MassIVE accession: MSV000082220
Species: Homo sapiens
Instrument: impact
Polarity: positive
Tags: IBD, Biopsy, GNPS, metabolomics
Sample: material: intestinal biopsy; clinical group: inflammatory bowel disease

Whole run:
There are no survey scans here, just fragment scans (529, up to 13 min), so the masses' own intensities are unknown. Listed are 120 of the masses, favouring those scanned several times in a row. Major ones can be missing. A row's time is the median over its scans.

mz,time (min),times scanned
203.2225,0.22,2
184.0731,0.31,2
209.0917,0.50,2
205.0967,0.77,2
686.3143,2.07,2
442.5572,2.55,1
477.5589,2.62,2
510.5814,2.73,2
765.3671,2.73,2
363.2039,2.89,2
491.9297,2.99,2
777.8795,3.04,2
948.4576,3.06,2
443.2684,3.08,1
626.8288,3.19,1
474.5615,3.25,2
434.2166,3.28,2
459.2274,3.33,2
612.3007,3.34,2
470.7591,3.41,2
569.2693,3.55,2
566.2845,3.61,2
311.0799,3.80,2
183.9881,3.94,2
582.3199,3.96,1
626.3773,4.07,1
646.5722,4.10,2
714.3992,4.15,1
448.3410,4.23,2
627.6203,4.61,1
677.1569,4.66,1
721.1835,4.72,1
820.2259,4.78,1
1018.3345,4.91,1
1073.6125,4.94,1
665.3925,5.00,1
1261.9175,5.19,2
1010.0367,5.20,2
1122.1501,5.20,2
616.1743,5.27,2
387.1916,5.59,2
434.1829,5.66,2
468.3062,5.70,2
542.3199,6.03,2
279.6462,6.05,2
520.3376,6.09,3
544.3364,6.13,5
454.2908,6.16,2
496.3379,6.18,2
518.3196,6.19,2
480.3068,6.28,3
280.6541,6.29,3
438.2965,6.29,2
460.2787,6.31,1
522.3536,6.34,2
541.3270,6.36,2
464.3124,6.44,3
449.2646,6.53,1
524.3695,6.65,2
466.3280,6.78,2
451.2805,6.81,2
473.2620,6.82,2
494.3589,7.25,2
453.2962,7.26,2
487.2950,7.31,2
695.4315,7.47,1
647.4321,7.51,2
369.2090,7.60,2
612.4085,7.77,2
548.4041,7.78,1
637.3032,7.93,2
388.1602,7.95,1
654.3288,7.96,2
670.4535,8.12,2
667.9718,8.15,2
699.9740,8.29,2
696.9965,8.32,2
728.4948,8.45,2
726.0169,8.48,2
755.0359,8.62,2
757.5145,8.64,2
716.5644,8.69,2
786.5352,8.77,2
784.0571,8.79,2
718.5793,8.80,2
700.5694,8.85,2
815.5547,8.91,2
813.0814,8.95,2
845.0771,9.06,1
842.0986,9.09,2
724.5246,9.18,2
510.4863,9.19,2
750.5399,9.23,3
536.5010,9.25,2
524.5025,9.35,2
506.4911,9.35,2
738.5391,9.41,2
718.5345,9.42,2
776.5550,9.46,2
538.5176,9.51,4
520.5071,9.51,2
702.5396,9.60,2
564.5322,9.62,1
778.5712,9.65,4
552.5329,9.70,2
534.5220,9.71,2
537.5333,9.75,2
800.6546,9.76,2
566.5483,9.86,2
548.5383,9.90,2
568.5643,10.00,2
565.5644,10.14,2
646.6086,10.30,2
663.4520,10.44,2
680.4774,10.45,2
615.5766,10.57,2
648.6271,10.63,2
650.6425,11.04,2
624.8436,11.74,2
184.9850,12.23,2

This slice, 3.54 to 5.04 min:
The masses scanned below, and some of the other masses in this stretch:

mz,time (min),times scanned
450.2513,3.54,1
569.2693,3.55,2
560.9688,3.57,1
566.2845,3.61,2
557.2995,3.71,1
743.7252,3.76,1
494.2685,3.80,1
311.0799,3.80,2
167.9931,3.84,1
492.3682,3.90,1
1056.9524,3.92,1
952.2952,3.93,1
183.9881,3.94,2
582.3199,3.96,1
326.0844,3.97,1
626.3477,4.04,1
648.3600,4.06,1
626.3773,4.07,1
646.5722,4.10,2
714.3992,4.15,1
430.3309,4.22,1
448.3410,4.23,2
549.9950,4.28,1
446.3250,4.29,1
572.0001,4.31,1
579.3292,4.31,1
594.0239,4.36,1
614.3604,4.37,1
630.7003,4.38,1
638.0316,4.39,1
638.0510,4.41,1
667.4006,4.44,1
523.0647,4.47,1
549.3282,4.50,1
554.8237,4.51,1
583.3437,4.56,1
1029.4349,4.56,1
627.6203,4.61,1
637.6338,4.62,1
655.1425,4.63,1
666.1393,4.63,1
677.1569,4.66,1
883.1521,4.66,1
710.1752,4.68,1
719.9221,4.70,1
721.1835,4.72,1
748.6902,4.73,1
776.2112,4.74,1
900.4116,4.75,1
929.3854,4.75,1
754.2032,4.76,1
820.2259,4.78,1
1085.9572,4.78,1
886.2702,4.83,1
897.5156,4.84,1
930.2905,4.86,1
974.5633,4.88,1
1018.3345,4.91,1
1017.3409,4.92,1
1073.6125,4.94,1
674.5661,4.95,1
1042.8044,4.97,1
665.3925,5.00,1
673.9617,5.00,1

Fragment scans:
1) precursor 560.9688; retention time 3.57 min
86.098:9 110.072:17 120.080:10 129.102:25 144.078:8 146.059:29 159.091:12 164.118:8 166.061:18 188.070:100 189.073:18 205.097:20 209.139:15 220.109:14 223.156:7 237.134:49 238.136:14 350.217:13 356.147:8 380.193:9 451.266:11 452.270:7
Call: Low-mass fragments fit 164.118 C9H14N3+, 159.091 C10H11N2+, 120.080 C8H10N+. No formula scored well. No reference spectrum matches.

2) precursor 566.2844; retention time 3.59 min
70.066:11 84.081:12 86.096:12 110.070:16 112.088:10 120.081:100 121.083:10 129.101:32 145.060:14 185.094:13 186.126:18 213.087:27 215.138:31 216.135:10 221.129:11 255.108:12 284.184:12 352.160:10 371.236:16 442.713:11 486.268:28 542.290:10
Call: Low-mass fragments fit 145.060 C5H9N2O3+, 120.081 C8H10N+, 110.070 C5H8N3+, 86.096 C5H12N+, 84.081 C5H10N+. No formula scored well. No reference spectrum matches.

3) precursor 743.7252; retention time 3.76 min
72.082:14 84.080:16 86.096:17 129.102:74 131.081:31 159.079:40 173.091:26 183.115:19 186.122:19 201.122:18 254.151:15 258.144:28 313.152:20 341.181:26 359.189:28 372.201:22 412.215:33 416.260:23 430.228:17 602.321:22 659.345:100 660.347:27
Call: Low-mass fragments fit 131.081 C5H11N2O2+, 86.096 C5H12N+, 84.080 C5H10N+. No formula scored well. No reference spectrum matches.

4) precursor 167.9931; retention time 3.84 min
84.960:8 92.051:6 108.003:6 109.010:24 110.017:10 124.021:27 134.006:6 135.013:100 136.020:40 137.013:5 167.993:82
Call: [M+H]+, C7H5NS2, Sc1nc2ccccc2s1, 2-Mercaptobenzothiazole [level 2].
Assigned peaks:
167.993 = precursor
135.013 = C7H5NS+•
124.021 = C6H6NS+
110.017 = C6H6S+•
109.010 = C6H5S+

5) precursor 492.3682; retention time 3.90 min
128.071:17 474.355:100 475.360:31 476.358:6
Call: C29H50NO5+; most likely C29H49NO5 as [M+H]+. No structure assigned. Estimated probability 0.91.
Assigned peaks:
474.355 = C29H48NO4+
128.071 = C6H10NO2+

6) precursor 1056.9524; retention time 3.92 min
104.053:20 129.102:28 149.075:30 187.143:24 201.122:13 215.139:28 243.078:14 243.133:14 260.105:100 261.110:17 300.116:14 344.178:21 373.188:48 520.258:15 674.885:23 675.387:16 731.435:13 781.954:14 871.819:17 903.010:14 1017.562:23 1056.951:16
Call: No formula scored well. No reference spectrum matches.

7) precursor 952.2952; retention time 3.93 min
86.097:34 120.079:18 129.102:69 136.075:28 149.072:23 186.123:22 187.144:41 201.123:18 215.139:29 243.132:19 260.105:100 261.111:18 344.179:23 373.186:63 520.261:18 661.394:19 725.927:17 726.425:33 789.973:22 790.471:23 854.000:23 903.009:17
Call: Low-mass fragments fit 86.097 C5H12N+. No formula scored well. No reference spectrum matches.

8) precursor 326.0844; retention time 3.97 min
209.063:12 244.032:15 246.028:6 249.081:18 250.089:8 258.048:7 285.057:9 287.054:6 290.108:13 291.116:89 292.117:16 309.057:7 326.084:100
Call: Neutral formula C18H13ClFN3 ([M+H]+); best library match Midazolam, SMILES Clc1ccc2c(c1)C(c1ccccc1F)=NCc1cnc(C)n1-2.
Assigned peaks:
326.084 = precursor
309.057 = C18H11ClFN2+
291.116 = C18H14FN3+•
290.108 = C18H13FN3+
285.057 = C16H11ClFN2+
258.048 = C15H10ClFN+
249.081 = C16H10FN2+
244.032 = C14H8ClFN+
209.063 = C14H8FN+•

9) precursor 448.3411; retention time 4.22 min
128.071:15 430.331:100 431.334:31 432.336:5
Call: The ion is C27H46NO4+. Estimated probability 1.00.
Assigned peaks:
430.331 = C27H44NO3+
128.071 = C6H10NO2+

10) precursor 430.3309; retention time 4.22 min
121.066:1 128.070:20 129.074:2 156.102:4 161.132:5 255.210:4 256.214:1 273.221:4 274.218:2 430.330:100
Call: C27H44NO3+; most likely C27H43NO3 as [M+H]+. No structure assigned. Estimated probability 0.86. Likely class: Steroids and steroid derivatives.
Assigned peaks:
430.330 = precursor
273.221 = C19H29O+
255.210 = C19H27+
161.132 = C12H17+
156.102 = C8H14NO2+
128.070 = C6H10NO2+

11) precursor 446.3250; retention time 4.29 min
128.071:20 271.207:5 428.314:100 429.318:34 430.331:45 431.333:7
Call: The ion is C27H44NO4+. Estimated probability 0.99.
Assigned peaks:
428.314 = C27H42NO3+
128.071 = C6H10NO2+

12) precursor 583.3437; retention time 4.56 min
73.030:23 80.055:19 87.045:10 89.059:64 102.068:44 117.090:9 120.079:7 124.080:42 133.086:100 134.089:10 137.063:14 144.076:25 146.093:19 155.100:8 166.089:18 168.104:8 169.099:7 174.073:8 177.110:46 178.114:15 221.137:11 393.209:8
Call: Low-mass fragments fit 133.086 C6H13O3+, 89.059 C4H9O2+. No formula scored well. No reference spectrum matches.

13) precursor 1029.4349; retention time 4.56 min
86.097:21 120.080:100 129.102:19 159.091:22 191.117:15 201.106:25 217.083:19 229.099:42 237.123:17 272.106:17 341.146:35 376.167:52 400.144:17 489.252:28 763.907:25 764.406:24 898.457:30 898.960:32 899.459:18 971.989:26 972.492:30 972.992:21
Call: Low-mass fragments fit 159.091 C10H11N2+, 120.080 C8H10N+. No formula scored well. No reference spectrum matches.

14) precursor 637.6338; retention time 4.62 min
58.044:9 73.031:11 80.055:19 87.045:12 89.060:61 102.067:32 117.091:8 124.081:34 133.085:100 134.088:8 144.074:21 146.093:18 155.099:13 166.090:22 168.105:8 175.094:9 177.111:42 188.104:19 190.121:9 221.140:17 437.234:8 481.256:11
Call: Low-mass fragments fit 117.091 C6H13O2+, 89.060 C4H9O2+. No formula scored well. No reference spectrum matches.

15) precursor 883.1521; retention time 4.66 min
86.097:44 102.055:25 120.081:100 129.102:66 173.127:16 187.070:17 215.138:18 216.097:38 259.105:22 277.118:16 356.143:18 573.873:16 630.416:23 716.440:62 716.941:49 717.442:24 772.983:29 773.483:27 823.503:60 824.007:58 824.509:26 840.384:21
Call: Low-mass fragments fit 120.081 C8H10N+, 102.055 C4H8NO2+, 86.097 C5H12N+. No formula scored well. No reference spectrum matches.

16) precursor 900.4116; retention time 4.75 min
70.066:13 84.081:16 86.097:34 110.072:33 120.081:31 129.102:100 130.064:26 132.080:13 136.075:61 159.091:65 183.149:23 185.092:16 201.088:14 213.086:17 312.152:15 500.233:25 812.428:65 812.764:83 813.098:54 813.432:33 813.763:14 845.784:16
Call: Low-mass fragments fit 159.091 C10H11N2+, 136.075 C8H10NO+, 132.080 C9H10N+, 130.064 C9H8N+, 120.081 C8H10N+, 86.097 C5H12N+. No formula scored well. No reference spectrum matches.

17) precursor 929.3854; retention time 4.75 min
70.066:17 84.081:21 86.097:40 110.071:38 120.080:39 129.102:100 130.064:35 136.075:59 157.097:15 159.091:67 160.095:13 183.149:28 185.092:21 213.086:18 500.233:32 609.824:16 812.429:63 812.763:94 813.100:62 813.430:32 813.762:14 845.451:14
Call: Low-mass fragments fit 159.091 C10H11N2+, 157.097 C7H13N2O2+, 136.075 C8H10NO+, 130.064 C9H8N+, 120.080 C8H10N+, 110.071 C5H8N3+, 84.081 C5H10N+, 70.066 C4H8N+. No formula scored well. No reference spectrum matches.

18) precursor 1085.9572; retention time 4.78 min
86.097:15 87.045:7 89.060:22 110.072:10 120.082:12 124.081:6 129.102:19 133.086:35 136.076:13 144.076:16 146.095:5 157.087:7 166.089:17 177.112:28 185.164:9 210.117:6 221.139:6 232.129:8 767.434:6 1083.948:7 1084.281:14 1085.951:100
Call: Low-mass fragments fit 144.076 C5H10N3O2+, 136.076 C8H10NO+, 133.086 C6H13O3+, 89.060 C4H9O2+. No formula scored well. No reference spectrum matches.

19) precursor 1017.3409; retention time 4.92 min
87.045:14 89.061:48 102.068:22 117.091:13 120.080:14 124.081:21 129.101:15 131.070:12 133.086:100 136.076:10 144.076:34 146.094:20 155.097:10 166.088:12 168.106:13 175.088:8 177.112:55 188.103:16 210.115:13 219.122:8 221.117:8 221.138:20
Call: Low-mass fragments fit 144.076 C5H10N3O2+, 136.076 C8H10NO+, 133.086 C6H13O3+, 131.070 C6H11O3+, 120.080 C8H10N+, 117.091 C6H13O2+, 87.045 C4H7O2+. No formula scored well. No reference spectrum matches.

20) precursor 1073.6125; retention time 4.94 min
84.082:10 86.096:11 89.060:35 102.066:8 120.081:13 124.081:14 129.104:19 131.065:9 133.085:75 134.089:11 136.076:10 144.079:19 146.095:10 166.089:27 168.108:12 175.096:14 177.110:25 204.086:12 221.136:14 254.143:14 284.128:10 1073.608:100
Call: Low-mass fragments fit 133.085 C6H13O3+, 120.081 C8H10N+, 102.066 C3H8N3O+, 89.060 C4H9O2+, 86.096 C5H12N+. No formula scored well. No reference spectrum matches.

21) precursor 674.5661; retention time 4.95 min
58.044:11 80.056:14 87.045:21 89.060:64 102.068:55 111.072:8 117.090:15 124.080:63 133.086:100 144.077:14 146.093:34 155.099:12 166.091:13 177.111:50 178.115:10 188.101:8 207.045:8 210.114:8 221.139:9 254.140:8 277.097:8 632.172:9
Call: Low-mass fragments fit 133.086 C6H13O3+, 89.060 C4H9O2+. No formula scored well. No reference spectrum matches.

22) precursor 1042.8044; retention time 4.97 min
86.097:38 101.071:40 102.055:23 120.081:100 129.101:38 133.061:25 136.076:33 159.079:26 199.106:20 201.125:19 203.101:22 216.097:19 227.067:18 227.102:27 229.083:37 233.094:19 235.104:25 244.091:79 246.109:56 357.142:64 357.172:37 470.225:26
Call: Low-mass fragments fit 136.076 C8H10NO+, 120.081 C8H10N+, 102.055 C4H8NO2+, 101.071 C4H9N2O+, 86.097 C5H12N+. No formula scored well. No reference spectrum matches.

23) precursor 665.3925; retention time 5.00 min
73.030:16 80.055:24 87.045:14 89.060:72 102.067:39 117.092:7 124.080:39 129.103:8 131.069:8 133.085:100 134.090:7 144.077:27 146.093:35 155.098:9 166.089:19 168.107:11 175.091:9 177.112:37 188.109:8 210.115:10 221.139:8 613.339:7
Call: Low-mass fragments fit 144.077 C5H10N3O2+. No formula scored well. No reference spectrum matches.

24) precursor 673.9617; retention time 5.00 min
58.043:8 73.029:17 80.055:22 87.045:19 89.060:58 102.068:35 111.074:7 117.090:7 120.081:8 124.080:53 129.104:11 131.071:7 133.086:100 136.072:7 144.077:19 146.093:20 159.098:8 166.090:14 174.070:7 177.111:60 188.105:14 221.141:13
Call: Low-mass fragments fit 144.077 C5H10N3O2+, 133.086 C6H13O3+, 131.071 C6H11O3+, 120.081 C8H10N+, 73.029 C3H5O2+. No formula scored well. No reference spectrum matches.

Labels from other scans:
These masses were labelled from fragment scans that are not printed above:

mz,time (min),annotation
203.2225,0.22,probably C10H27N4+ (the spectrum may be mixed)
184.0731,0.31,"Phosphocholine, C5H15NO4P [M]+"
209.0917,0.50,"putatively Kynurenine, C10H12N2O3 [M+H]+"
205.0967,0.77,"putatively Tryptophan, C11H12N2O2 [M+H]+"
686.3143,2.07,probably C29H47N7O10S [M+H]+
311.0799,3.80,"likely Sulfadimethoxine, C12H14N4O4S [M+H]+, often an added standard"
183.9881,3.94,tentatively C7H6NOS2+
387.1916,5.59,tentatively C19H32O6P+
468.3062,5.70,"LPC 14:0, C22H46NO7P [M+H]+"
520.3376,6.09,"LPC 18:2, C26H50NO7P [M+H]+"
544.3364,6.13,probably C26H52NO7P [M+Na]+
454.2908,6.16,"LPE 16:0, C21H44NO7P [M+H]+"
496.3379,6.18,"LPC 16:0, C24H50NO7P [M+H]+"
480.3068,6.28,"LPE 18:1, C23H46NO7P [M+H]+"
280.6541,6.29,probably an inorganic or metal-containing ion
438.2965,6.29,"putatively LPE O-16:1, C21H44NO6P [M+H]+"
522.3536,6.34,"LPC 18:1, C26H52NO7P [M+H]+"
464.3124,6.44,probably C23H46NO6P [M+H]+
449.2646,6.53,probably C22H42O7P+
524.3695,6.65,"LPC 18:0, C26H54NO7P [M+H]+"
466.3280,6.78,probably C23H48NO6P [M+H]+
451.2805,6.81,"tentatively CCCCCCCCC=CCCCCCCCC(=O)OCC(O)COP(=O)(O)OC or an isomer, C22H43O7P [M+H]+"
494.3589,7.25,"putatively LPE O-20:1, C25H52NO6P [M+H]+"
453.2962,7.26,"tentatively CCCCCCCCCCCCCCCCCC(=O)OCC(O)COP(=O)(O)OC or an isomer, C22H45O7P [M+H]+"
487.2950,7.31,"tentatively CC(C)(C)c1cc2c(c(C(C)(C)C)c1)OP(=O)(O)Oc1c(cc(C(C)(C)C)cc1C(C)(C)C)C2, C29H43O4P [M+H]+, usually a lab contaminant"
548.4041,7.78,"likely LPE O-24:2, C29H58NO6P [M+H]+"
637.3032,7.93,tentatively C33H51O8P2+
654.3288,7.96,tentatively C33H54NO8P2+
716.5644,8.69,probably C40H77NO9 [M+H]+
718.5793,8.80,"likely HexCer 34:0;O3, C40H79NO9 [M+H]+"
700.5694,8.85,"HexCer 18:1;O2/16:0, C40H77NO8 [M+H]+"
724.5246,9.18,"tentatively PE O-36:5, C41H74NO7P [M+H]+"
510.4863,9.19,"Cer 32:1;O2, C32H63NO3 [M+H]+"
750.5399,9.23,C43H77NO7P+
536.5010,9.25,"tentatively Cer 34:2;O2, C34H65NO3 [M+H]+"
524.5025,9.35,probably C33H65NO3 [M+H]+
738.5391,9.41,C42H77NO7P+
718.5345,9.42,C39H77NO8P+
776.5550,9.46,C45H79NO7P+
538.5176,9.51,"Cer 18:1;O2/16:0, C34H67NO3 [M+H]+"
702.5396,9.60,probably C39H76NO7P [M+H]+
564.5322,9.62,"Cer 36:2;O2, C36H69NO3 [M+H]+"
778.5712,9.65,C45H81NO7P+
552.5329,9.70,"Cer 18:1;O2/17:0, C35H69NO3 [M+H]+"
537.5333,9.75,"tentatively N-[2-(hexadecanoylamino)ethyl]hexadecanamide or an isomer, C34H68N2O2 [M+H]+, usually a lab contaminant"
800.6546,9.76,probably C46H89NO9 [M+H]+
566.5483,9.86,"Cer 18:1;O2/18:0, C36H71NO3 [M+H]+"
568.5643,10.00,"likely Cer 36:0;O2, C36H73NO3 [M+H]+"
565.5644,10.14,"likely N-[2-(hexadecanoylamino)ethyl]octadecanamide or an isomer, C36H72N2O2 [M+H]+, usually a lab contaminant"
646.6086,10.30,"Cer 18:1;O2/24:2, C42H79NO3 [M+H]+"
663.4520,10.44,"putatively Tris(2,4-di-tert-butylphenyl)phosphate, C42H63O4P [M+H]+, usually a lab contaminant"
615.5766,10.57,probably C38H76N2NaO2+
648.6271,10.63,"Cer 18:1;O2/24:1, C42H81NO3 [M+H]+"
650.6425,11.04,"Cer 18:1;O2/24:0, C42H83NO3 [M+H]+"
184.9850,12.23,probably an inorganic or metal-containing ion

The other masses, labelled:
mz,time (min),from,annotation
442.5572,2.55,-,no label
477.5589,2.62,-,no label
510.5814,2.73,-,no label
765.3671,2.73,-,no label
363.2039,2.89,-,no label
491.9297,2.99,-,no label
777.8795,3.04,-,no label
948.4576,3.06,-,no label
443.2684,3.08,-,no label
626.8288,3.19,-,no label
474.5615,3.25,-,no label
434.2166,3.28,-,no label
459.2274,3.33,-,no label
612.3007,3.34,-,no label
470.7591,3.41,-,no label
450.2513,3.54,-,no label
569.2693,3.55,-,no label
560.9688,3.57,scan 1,no label
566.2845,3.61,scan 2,no label
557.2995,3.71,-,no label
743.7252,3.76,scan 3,no label
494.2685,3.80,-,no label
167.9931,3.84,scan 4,"putatively 2-Mercaptobenzothiazole, C7H5NS2 [M+H]+, usually a lab contaminant"
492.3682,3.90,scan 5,probably C29H49NO5 [M+H]+
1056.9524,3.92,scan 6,no label
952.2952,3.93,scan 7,no label
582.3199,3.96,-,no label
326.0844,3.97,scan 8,"putatively Midazolam, C18H13ClFN3 [M+H]+"
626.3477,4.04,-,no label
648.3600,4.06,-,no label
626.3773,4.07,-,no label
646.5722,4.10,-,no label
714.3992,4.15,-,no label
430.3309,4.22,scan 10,probably C27H43NO3 [M+H]+
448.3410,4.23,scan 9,C27H46NO4+
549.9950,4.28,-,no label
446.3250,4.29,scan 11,C27H44NO4+
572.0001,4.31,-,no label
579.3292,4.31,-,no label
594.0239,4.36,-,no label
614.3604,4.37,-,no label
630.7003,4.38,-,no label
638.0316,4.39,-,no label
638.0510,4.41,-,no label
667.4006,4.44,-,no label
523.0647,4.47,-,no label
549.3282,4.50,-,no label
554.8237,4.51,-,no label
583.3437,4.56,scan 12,no label
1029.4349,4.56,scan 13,no label
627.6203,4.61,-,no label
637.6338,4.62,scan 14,no label
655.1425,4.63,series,"likely a PEG-type polymer or detergent, in a series 44.026 Da apart in neutral mass"
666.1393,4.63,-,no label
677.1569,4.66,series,"likely a PEG-type polymer or detergent, in a series 44.026 Da apart in neutral mass"
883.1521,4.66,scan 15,no label
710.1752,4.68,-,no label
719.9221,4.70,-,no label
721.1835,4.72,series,"likely a PEG-type polymer or detergent, in a series 44.026 Da apart in neutral mass"
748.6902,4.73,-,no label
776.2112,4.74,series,"likely a PEG-type polymer or detergent, in a series 44.026 Da apart in neutral mass"
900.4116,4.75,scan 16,no label
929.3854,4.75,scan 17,no label
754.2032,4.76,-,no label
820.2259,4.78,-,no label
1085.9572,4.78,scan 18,no label
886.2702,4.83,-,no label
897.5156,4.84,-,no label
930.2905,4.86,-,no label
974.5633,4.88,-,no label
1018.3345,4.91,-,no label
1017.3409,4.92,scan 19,no label
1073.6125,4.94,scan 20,no label
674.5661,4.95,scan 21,no label
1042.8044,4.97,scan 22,no label
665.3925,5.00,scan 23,no label
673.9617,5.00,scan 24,no label
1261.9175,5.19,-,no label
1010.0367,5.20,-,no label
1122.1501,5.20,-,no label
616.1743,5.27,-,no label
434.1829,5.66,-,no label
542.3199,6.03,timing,probably [M+Na]+ of the molecule that gives 520.3376 (LPC 18:2)
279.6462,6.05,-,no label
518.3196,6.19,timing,probably [M+Na]+ of the molecule that gives 496.3379 (LPC 16:0)
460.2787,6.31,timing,probably [M+Na]+ of the molecule that gives 438.2965 (putatively LPE O-16:1)
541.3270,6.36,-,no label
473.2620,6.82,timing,probably [M+Na]+ of the molecule that gives 451.2805 (tentatively CCCCCCCCC=CCCCCCCCC(=O)OCC(O)COP(=O)(O)OC or an isomer)
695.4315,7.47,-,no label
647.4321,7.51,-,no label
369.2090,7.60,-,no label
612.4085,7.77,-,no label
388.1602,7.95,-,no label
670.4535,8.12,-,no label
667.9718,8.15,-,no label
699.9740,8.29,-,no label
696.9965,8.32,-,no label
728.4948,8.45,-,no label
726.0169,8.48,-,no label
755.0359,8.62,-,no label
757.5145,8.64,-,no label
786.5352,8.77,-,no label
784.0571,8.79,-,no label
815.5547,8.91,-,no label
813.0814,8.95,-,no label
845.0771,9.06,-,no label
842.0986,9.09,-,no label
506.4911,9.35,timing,probably [M+H-H2O]+ of the molecule that gives 524.5025 (C33H65NO3)
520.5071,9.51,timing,probably [M+H-H2O]+ of the molecule that gives 538.5176 (Cer 18:1;O2/16:0)
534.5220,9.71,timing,probably [M+H-H2O]+ of the molecule that gives 552.5329 (Cer 18:1;O2/17:0)
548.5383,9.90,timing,probably [M+H-H2O]+ of the molecule that gives 566.5483 (Cer 18:1;O2/18:0)
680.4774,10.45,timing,"probably [M+NH4]+ of the molecule that gives 663.4520 (putatively Tris(2,4-di-tert-butylphenyl)phosphate), usually a lab contaminant"
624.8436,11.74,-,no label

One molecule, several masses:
- At 6.09 min, 2 masses probably come from one molecule, LPC 18:2 (C26H50NO7P): 520.3376 [M+H]+ and 542.3199 [M+Na]+.
- At 6.18 min, 2 masses probably come from one molecule, LPC 16:0 (C24H50NO7P): 496.3379 [M+H]+ and 518.3196 [M+Na]+.
- At 6.29 min, 2 masses probably come from one molecule, putatively LPE O-16:1 (C21H44NO6P): 438.2965 [M+H]+ and 460.2787 [M+Na]+.
- At 6.81 min, 2 masses probably come from one molecule, tentatively CCCCCCCCC=CCCCCCCCC(=O)OCC(O)COP(=O)(O)OC or an isomer (C22H43O7P): 451.2805 [M+H]+ and 473.2620 [M+Na]+.
- At 9.35 min, 2 masses probably come from one molecule, C33H65NO3: 524.5025 [M+H]+ and 506.4911 [M+H-H2O]+.
- At 9.51 min, 2 masses probably come from one molecule, Cer 18:1;O2/16:0 (C34H67NO3): 538.5176 [M+H]+ and 520.5071 [M+H-H2O]+.
- At 9.70 min, 2 masses probably come from one molecule, Cer 18:1;O2/17:0 (C35H69NO3): 552.5329 [M+H]+ and 534.5220 [M+H-H2O]+.
- At 9.86 min, 2 masses probably come from one molecule, Cer 18:1;O2/18:0 (C36H71NO3): 566.5483 [M+H]+ and 548.5383 [M+H-H2O]+.
- At 10.44 min, 2 masses probably come from one molecule, putatively Tris(2,4-di-tert-butylphenyl)phosphate (C42H63O4P), usually a lab contaminant: 663.4520 [M+H]+ and 680.4774 [M+NH4]+.